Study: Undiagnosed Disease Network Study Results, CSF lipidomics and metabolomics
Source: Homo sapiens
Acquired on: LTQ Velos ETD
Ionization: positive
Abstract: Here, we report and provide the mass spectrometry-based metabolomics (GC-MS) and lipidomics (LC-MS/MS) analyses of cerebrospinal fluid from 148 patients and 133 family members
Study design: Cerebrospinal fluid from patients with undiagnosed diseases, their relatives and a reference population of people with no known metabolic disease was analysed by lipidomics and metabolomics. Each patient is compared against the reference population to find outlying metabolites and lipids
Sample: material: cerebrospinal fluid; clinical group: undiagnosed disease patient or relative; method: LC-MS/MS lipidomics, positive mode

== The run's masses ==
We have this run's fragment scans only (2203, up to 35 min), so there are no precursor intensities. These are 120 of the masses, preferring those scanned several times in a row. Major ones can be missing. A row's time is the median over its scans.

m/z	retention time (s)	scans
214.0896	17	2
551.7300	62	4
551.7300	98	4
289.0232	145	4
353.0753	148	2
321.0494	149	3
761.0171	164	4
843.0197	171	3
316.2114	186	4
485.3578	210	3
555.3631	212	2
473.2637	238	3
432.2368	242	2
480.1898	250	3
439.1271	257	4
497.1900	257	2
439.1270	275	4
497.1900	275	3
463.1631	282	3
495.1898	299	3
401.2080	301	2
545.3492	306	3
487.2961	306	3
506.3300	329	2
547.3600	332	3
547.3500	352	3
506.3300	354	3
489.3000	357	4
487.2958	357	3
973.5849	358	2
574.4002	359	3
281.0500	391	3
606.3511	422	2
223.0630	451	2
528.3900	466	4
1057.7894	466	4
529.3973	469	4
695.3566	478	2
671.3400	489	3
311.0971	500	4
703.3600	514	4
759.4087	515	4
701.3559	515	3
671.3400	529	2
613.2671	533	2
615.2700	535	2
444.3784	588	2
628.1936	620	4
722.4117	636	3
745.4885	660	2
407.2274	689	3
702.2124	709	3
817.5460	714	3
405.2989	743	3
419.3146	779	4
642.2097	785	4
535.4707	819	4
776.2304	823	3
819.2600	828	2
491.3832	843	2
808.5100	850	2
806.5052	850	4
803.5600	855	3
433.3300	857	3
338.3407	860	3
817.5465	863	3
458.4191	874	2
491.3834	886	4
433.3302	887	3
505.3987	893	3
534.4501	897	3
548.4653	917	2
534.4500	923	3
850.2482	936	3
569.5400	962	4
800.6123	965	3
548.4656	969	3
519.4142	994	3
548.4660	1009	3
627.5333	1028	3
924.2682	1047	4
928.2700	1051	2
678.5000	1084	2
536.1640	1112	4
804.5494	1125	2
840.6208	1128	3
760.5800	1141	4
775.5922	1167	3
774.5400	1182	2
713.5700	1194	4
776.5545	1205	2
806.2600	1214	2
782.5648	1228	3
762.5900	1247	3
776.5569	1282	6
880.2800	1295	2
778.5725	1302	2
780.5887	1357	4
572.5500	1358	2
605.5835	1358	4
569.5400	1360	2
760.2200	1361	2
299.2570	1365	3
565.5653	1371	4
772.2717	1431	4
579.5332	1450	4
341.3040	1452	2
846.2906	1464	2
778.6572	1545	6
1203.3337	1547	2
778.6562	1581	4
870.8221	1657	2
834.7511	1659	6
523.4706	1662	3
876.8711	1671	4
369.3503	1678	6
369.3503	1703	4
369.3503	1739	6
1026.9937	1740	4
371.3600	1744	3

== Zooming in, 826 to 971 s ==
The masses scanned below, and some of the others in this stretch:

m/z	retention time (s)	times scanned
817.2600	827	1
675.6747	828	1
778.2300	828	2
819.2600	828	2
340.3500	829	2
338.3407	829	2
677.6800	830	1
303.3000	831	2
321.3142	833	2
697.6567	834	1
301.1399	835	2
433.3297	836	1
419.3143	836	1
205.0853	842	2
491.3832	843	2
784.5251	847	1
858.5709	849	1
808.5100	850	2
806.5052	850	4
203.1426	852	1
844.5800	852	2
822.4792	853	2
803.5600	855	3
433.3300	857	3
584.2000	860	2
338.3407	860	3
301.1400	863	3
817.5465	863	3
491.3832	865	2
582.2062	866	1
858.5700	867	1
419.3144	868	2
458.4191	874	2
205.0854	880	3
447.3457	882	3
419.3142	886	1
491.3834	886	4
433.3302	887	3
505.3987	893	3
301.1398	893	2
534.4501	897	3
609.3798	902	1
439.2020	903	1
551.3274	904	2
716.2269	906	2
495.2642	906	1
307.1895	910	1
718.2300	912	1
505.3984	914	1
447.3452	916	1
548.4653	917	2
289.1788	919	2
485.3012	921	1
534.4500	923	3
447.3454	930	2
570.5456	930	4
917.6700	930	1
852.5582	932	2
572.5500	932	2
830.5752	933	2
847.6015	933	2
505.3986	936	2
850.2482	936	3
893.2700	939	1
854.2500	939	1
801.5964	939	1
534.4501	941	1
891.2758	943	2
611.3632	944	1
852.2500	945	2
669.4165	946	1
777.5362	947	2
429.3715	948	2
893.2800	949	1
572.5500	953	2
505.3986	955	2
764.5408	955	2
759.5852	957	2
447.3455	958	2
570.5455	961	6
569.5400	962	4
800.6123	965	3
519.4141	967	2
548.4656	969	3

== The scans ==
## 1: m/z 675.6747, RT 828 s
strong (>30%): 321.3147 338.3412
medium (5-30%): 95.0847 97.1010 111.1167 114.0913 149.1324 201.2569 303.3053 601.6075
Probably FA 22:1 amide, C22H43NO, as [2M+H]+. This ion alone may not settle the call. Confidence 0.84.
Fragment ions: 95.0847 = C7H11+; 97.1010 = C7H13+; 111.1167 = C8H15+; 114.0913 = C6H12NO+; 149.1324 = C11H17+; 303.3053 = C22H39+; 321.3147 = C22H41O+; 338.3412 = C22H44NO+

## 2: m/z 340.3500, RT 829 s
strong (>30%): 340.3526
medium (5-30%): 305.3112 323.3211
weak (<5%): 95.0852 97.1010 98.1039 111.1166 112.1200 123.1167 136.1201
Low-mass fragments fit 123.1167 C9H15+, 111.1166 C8H15+, 97.1010 C7H13+, 95.0852 C7H11+.

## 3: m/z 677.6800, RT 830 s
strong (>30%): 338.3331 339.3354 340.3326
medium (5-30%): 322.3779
Ion formula probably C44H87N2O2+. The selected precursor is its M+2 isotope peak. Confidence 0.68.

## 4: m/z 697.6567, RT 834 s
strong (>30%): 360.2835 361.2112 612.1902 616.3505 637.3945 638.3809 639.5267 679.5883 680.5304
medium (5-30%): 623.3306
Composition C44H86N2NaO2+; not identified further. This ion alone may not settle the call. Much of the strong signal is not assigned to this ion.

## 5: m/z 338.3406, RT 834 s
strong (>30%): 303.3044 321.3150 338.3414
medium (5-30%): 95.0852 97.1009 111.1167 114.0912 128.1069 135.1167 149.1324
Comes out with scan 1, and the two masses fit one molecule, C22H43NO, as [2M+H]+ there and [M+H]+ here. Lipid FA 22:1 amide (C22H43NO, [M+H]+), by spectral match. Double-bond position and branching are not determined. Compound class: fatty acid amide.
Fragment ions: 97.1009 = C7H13+; 111.1167 = C8H15+; 114.0912 = C6H12NO+; 128.1069 = C7H14NO+; 135.1167 = C10H15+; 149.1324 = C11H17+; 303.3044 = C22H39+ (loss of H2O + NH3); 321.3150 = C22H41O+ (loss of NH3); 338.3414 = C22H44NO+ precursor

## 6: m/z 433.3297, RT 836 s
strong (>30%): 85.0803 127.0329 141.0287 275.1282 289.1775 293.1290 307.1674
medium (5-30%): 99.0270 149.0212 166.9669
Ion formula probably C27H45O4+. This scan alone may not settle the call. Much of the strong signal is not assigned to this ion.

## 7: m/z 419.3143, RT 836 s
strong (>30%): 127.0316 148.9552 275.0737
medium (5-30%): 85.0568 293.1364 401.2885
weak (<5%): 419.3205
Composition C26H43O4+; not identified further. This scan alone may not settle the call. Much of the strong signal is not assigned to this ion.

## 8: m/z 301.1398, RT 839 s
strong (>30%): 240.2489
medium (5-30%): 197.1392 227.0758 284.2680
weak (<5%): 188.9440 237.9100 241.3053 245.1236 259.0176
Ion formula probably C16H22NaO4+. This ion alone may not settle the call.

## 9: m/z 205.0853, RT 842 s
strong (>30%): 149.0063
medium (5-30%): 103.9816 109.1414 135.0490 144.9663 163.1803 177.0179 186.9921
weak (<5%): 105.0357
Ion formula probably C12H13O3+. This scan alone may not settle the call. Much of the strong signal is not assigned to this ion.

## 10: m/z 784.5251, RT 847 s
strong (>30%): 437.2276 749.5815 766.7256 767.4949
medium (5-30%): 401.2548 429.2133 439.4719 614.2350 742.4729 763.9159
Ion formula probably C48H70N3O6+. This ion alone may not settle the call.

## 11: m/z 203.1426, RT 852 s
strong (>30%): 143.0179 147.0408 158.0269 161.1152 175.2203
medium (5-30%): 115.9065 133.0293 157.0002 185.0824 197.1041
Ion formula probably C14H19O+. This scan alone may not settle the call. Much of the strong signal is not assigned to this ion.

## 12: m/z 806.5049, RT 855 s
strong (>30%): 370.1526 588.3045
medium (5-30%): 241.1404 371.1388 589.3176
C48H69N3NaO6+; most likely C48H69N3O6 as [M+Na]+. No structure assigned. Confidence 0.75. Class: Benzene and substituted derivatives. This scan alone may not settle the call.
Fragment ions: 241.1404 = C11H22NaO4+; 370.1526 = C21H21N3NaO2+; 589.3176 = C37H44NNaO4+•

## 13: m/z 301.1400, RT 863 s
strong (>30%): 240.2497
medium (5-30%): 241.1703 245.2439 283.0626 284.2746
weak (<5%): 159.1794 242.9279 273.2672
Composition C16H22NaO4+; not identified further. This ion alone may not settle the call.

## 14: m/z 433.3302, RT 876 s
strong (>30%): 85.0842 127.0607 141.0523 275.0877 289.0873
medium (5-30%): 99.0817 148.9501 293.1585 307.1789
Ion formula probably C27H45O4+. This scan alone may not settle the call. Much of the strong signal is not assigned to this ion.

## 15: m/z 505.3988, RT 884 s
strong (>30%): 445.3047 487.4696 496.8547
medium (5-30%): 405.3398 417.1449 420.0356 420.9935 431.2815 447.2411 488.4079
Ion formula probably C30H53N2O4+. This scan alone may not settle the call. Much of the strong signal is not assigned to this ion.

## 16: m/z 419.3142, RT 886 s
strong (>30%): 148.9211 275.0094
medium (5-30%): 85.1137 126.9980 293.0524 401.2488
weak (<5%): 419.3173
Composition C26H43O4+; not identified further. This scan alone may not settle the call. Much of the strong signal is not assigned to this ion.

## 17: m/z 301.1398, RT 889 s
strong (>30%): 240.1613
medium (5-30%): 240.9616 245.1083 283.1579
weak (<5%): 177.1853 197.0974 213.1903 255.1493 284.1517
Composition C16H22NaO4+; not identified further. This ion alone may not settle the call.

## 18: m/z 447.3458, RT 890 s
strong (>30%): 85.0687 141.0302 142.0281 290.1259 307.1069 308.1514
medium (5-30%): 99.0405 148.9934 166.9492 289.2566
Ion formula probably C28H47O4+. This scan alone may not settle the call. Much of the strong signal is not assigned to this ion.

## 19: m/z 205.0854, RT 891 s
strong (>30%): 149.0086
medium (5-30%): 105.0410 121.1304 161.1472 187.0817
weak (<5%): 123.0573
Ion formula probably C12H13O3+. This scan alone may not settle the call. Much of the strong signal is not assigned to this ion.

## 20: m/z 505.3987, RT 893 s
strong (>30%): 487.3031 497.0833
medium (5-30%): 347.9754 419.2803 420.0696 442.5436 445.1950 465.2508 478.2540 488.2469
Ion formula probably C30H53N2O4+. This scan alone may not settle the call. Much of the strong signal is not assigned to this ion.

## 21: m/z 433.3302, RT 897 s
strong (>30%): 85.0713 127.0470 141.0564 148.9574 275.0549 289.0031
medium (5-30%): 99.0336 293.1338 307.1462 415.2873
Ion formula probably C27H45O4+. This scan alone may not settle the call. Much of the strong signal is not assigned to this ion.

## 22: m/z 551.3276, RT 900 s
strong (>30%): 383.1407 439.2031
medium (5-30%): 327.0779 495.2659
[M+H]+ of C34H47O4P; best candidate, uncertain: bis(2,4-ditert-butylphenyl) phenyl phosphate, CC(C)(C)c1ccc(OP(=O)(Oc2ccccc2)Oc2ccc(C(C)(C)C)cc2C(C)(C)C)c(C(C)(C)C)c1. Confidence 0.55. Class: Organic phosphoric acids and derivatives.
Fragment ions: 327.0779 = C18H16O4P+; 383.1407 = C22H24O4P+; 439.2031 = C26H32O4P+; 495.2659 = C30H40O4P+ (loss of C4H8)
Chance of each structure for C34H47O4P [M+H]+: bis(2,4-ditert-butylphenyl) phenyl phosphate, CC(C)(C)c1ccc(OP(=O)(Oc2ccccc2)Oc2ccc(C(C)(C)C)cc2C(C)(C)C)c(C(C)(C)C)c1: 55%; something else: 45%

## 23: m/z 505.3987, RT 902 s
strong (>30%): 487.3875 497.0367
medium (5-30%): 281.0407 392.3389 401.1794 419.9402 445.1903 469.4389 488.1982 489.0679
Ion formula probably C30H53N2O4+. This scan alone may not settle the call. Much of the strong signal is not assigned to this ion.

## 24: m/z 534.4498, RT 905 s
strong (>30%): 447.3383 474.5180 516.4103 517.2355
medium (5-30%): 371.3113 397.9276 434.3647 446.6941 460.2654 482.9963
Ion formula probably C33H60NO4+. This scan alone may not settle the call. Much of the strong signal is not assigned to this ion.

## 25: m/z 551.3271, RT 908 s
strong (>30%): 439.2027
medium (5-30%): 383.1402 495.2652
[M+H]+ of C34H47O4P; best candidate, uncertain: bis(2,4-ditert-butylphenyl) phenyl phosphate, CC(C)(C)c1ccc(OP(=O)(Oc2ccccc2)Oc2ccc(C(C)(C)C)cc2C(C)(C)C)c(C(C)(C)C)c1. Confidence 0.55. Class: Organic phosphoric acids and derivatives.
Fragment ions: 383.1402 = C22H24O4P+; 439.2027 = C26H32O4P+; 495.2652 = C30H40O4P+ (loss of C4H8)
Chance of each structure for C34H47O4P [M+H]+: bis(2,4-ditert-butylphenyl) phenyl phosphate, CC(C)(C)c1ccc(OP(=O)(Oc2ccccc2)Oc2ccc(C(C)(C)C)cc2C(C)(C)C)c(C(C)(C)C)c1: 55%; something else: 45%

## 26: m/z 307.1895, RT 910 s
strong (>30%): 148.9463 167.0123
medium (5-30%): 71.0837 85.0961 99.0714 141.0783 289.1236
Composition C18H27O4+; not identified further. This scan alone may not settle the call. Much of the strong signal is not assigned to this ion.

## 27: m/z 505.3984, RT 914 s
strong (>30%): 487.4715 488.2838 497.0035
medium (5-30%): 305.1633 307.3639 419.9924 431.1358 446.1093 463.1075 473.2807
Ion formula probably C30H53N2O4+. This scan alone may not settle the call. Much of the strong signal is not assigned to this ion.

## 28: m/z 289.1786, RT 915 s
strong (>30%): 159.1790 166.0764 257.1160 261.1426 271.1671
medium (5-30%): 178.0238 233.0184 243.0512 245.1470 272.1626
Ion formula probably C18H25O3+. This scan alone may not settle the call. Much of the strong signal is not assigned to this ion.

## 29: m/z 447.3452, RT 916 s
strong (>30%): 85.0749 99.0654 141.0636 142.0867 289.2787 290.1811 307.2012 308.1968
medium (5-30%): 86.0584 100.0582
Ion formula probably C28H47O4+. This scan alone may not settle the call. Much of the strong signal is not assigned to this ion.

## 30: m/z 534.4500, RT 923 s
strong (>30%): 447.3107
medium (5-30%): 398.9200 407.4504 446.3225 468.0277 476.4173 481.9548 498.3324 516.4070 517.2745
Ion formula probably C33H60NO4+. This scan alone may not settle the call. Much of the strong signal is not assigned to this ion.

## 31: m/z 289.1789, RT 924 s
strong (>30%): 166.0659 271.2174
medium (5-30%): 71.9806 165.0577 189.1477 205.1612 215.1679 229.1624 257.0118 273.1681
Ion formula probably C18H25O3+. Much of the strong signal is not assigned to this ion.

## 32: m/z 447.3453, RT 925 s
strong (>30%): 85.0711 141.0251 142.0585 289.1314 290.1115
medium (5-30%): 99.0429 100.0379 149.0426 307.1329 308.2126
Ion formula probably C28H47O4+. This scan alone may not settle the call. Much of the strong signal is not assigned to this ion.

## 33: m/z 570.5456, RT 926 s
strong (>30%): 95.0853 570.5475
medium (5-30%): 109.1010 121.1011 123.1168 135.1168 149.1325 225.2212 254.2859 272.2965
Low-mass fragments fit 149.1325 C11H17+, 135.1168 C10H15+, 123.1168 C9H15+, 121.1011 C9H13+, 109.1010 C8H13+, 95.0853 C7H11+.

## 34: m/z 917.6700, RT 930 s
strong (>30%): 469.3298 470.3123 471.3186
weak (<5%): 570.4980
Ion formula probably C56H92NaO8+. The selected precursor is its M+2 isotope peak.

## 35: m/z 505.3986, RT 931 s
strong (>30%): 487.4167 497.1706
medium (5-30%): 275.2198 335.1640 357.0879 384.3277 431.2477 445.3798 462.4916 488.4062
Ion formula probably C30H53N2O4+. This scan alone may not settle the call. Much of the strong signal is not assigned to this ion.

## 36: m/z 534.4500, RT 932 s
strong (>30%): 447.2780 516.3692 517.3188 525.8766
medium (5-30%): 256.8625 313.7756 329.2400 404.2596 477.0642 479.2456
Ion formula probably C33H60NO4+. This scan alone may not settle the call. Much of the strong signal is not assigned to this ion.

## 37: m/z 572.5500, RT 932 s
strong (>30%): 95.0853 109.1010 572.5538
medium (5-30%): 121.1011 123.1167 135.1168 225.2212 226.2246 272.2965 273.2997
Low-mass fragments fit 135.1168 C10H15+, 123.1167 C9H15+, 121.1011 C9H13+, 109.1010 C8H13+, 95.0853 C7H11+.

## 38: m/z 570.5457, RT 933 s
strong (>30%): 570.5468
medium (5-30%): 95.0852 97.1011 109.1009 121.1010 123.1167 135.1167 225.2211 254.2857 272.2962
Low-mass fragments fit 135.1167 C10H15+, 123.1167 C9H15+, 121.1010 C9H13+, 109.1009 C8H13+, 97.1011 C7H13+, 95.0852 C7H11+.

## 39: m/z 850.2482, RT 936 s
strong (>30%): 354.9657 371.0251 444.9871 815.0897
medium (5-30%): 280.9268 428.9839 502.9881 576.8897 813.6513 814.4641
Likely siloxane background ion. This scan alone may not settle the call. Confidence 0.93.

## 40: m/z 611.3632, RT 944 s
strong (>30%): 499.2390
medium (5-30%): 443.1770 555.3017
Ion formula probably C40H52O3P+. Confidence 0.66. Class: Benzene and substituted derivatives.
Fragment ions: 443.1770 = C28H28O3P+; 499.2390 = C32H36O3P+; 555.3017 = C36H44O3P+ (loss of C4H8)
Chance of each structure for C40H51O3P [M+H]+: CC(C)(C)c1ccc(OP(Oc2ccc(-c3ccccc3)cc2)Oc2ccc(C(C)(C)C)cc2C(C)(C)C)c(C(C)(C)C)c1 (in silico): 10%; something else: 90%

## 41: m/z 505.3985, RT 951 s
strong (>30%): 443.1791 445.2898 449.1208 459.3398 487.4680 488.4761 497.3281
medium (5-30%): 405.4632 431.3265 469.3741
Ion formula probably C30H53N2O4+. This scan alone may not settle the call. Much of the strong signal is not assigned to this ion.

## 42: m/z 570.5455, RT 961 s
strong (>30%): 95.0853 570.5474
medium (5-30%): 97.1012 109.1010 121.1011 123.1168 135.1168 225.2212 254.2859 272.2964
Low-mass fragments fit 135.1168 C10H15+, 123.1168 C9H15+, 121.1011 C9H13+, 109.1010 C8H13+, 97.1012 C7H13+, 95.0853 C7H11+.

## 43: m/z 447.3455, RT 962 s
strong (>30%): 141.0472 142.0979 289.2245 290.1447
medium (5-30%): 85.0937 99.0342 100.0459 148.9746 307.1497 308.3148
Ion formula probably C28H47O4+. This scan alone may not settle the call. Much of the strong signal is not assigned to this ion.

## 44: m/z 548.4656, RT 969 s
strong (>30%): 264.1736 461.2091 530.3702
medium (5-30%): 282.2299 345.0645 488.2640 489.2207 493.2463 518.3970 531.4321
Ion formula probably C34H62NO4+. Much of the strong signal is not assigned to this ion.

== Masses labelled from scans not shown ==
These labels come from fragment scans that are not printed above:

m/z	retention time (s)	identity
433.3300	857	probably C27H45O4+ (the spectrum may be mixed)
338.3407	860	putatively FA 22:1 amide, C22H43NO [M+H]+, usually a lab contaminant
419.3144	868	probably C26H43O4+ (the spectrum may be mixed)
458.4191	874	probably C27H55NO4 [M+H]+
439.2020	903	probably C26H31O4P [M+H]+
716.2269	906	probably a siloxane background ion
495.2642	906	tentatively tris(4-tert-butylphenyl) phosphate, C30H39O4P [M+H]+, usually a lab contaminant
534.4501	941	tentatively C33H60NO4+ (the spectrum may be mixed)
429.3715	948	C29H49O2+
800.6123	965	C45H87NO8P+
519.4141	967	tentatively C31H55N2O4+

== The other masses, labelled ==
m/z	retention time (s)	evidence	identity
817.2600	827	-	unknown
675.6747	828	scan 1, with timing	probably [2M+H]+ of the molecule that gives 338.3407 (putatively FA 22:1 amide), usually a lab contaminant
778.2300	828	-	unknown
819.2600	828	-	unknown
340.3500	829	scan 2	unknown
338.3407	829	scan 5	putatively FA 22:1 amide, C22H43NO [M+H]+, usually a lab contaminant
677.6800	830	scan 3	perhaps an isotope peak of C44H87N2O2+
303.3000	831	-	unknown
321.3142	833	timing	probably [M+H-NH3]+ of the molecule that gives 338.3407 (putatively FA 22:1 amide), usually a lab contaminant
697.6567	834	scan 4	probably C44H86N2NaO2+ (the spectrum may be mixed)
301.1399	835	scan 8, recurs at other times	tentatively C16H22NaO4+ (perhaps background, or a peak's tail)
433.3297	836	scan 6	tentatively C27H45O4+ (the spectrum may be mixed)
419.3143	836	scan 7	probably C26H43O4+ (the spectrum may be mixed)
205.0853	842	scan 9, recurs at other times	tentatively C12H13O3+ (the spectrum may be mixed) (perhaps background, or a peak's tail)
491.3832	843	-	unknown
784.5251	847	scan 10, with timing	probably [M+H]+ of the molecule that gives 806.5052 (C48H69N3O6)
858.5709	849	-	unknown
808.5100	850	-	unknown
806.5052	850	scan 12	probably C48H69N3O6 [M+Na]+
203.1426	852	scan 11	tentatively C14H19O+ (the spectrum may be mixed)
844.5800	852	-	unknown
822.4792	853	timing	probably [M+K]+ of the molecule that gives 806.5052 (C48H69N3O6)
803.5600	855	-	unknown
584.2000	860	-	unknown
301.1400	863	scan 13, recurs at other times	probably C16H22NaO4+ (perhaps background, or a peak's tail)
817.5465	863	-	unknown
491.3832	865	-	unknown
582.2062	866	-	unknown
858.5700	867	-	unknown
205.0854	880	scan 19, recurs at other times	tentatively C12H13O3+ (the spectrum may be mixed) (perhaps background, or a peak's tail)
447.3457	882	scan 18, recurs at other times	tentatively C28H47O4+ (the spectrum may be mixed) (perhaps background, or a peak's tail)
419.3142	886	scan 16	probably C26H43O4+ (the spectrum may be mixed)
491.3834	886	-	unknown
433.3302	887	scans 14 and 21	tentatively C27H45O4+ (the spectrum may be mixed)
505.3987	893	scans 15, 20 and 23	tentatively C30H53N2O4+ (the spectrum may be mixed)
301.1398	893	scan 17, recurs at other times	probably C16H22NaO4+ (perhaps background, or a peak's tail)
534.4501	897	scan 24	tentatively C33H60NO4+ (the spectrum may be mixed)
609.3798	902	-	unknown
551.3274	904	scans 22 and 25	tentatively bis(2,4-ditert-butylphenyl) phenyl phosphate, C34H47O4P [M+H]+, usually a lab contaminant
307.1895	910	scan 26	probably C18H27O4+ (the spectrum may be mixed)
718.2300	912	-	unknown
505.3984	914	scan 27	tentatively C30H53N2O4+ (the spectrum may be mixed)
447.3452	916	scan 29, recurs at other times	tentatively C28H47O4+ (the spectrum may be mixed) (perhaps background, or a peak's tail)
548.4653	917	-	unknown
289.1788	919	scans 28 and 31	tentatively C18H25O3+ (the spectrum may be mixed)
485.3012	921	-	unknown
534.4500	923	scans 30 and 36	tentatively C33H60NO4+ (the spectrum may be mixed)
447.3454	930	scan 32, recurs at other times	tentatively C28H47O4+ (the spectrum may be mixed) (perhaps background, or a peak's tail)
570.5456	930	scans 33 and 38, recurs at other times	unknown (perhaps background, or a peak's tail)
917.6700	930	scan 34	perhaps an isotope peak of C56H92NaO8+
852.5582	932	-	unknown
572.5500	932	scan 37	unknown
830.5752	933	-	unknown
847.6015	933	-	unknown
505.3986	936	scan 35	tentatively C30H53N2O4+ (the spectrum may be mixed)
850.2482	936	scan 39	probably a siloxane background ion
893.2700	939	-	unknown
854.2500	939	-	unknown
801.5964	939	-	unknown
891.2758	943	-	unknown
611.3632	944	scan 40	tentatively C40H52O3P+
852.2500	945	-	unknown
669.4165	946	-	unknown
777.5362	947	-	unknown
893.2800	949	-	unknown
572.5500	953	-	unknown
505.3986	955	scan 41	tentatively C30H53N2O4+ (the spectrum may be mixed)
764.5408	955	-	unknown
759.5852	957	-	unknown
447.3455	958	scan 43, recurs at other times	tentatively C28H47O4+ (the spectrum may be mixed) (perhaps background, or a peak's tail)
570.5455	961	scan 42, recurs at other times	unknown (perhaps background, or a peak's tail)
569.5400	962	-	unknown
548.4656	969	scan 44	tentatively C34H62NO4+ (the spectrum may be mixed)

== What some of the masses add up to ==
- At 829 s, 3 masses probably come from one molecule, putatively FA 22:1 amide (C22H43NO), usually a lab contaminant: 338.3407 [M+H]+, 675.6747 [2M+H]+ and 321.3142 [M+H-NH3]+.
- At 850 s, 3 masses probably come from one molecule, C48H69N3O6: 806.5052 [M+Na]+, 784.5251 [M+H]+ and 822.4792 [M+K]+.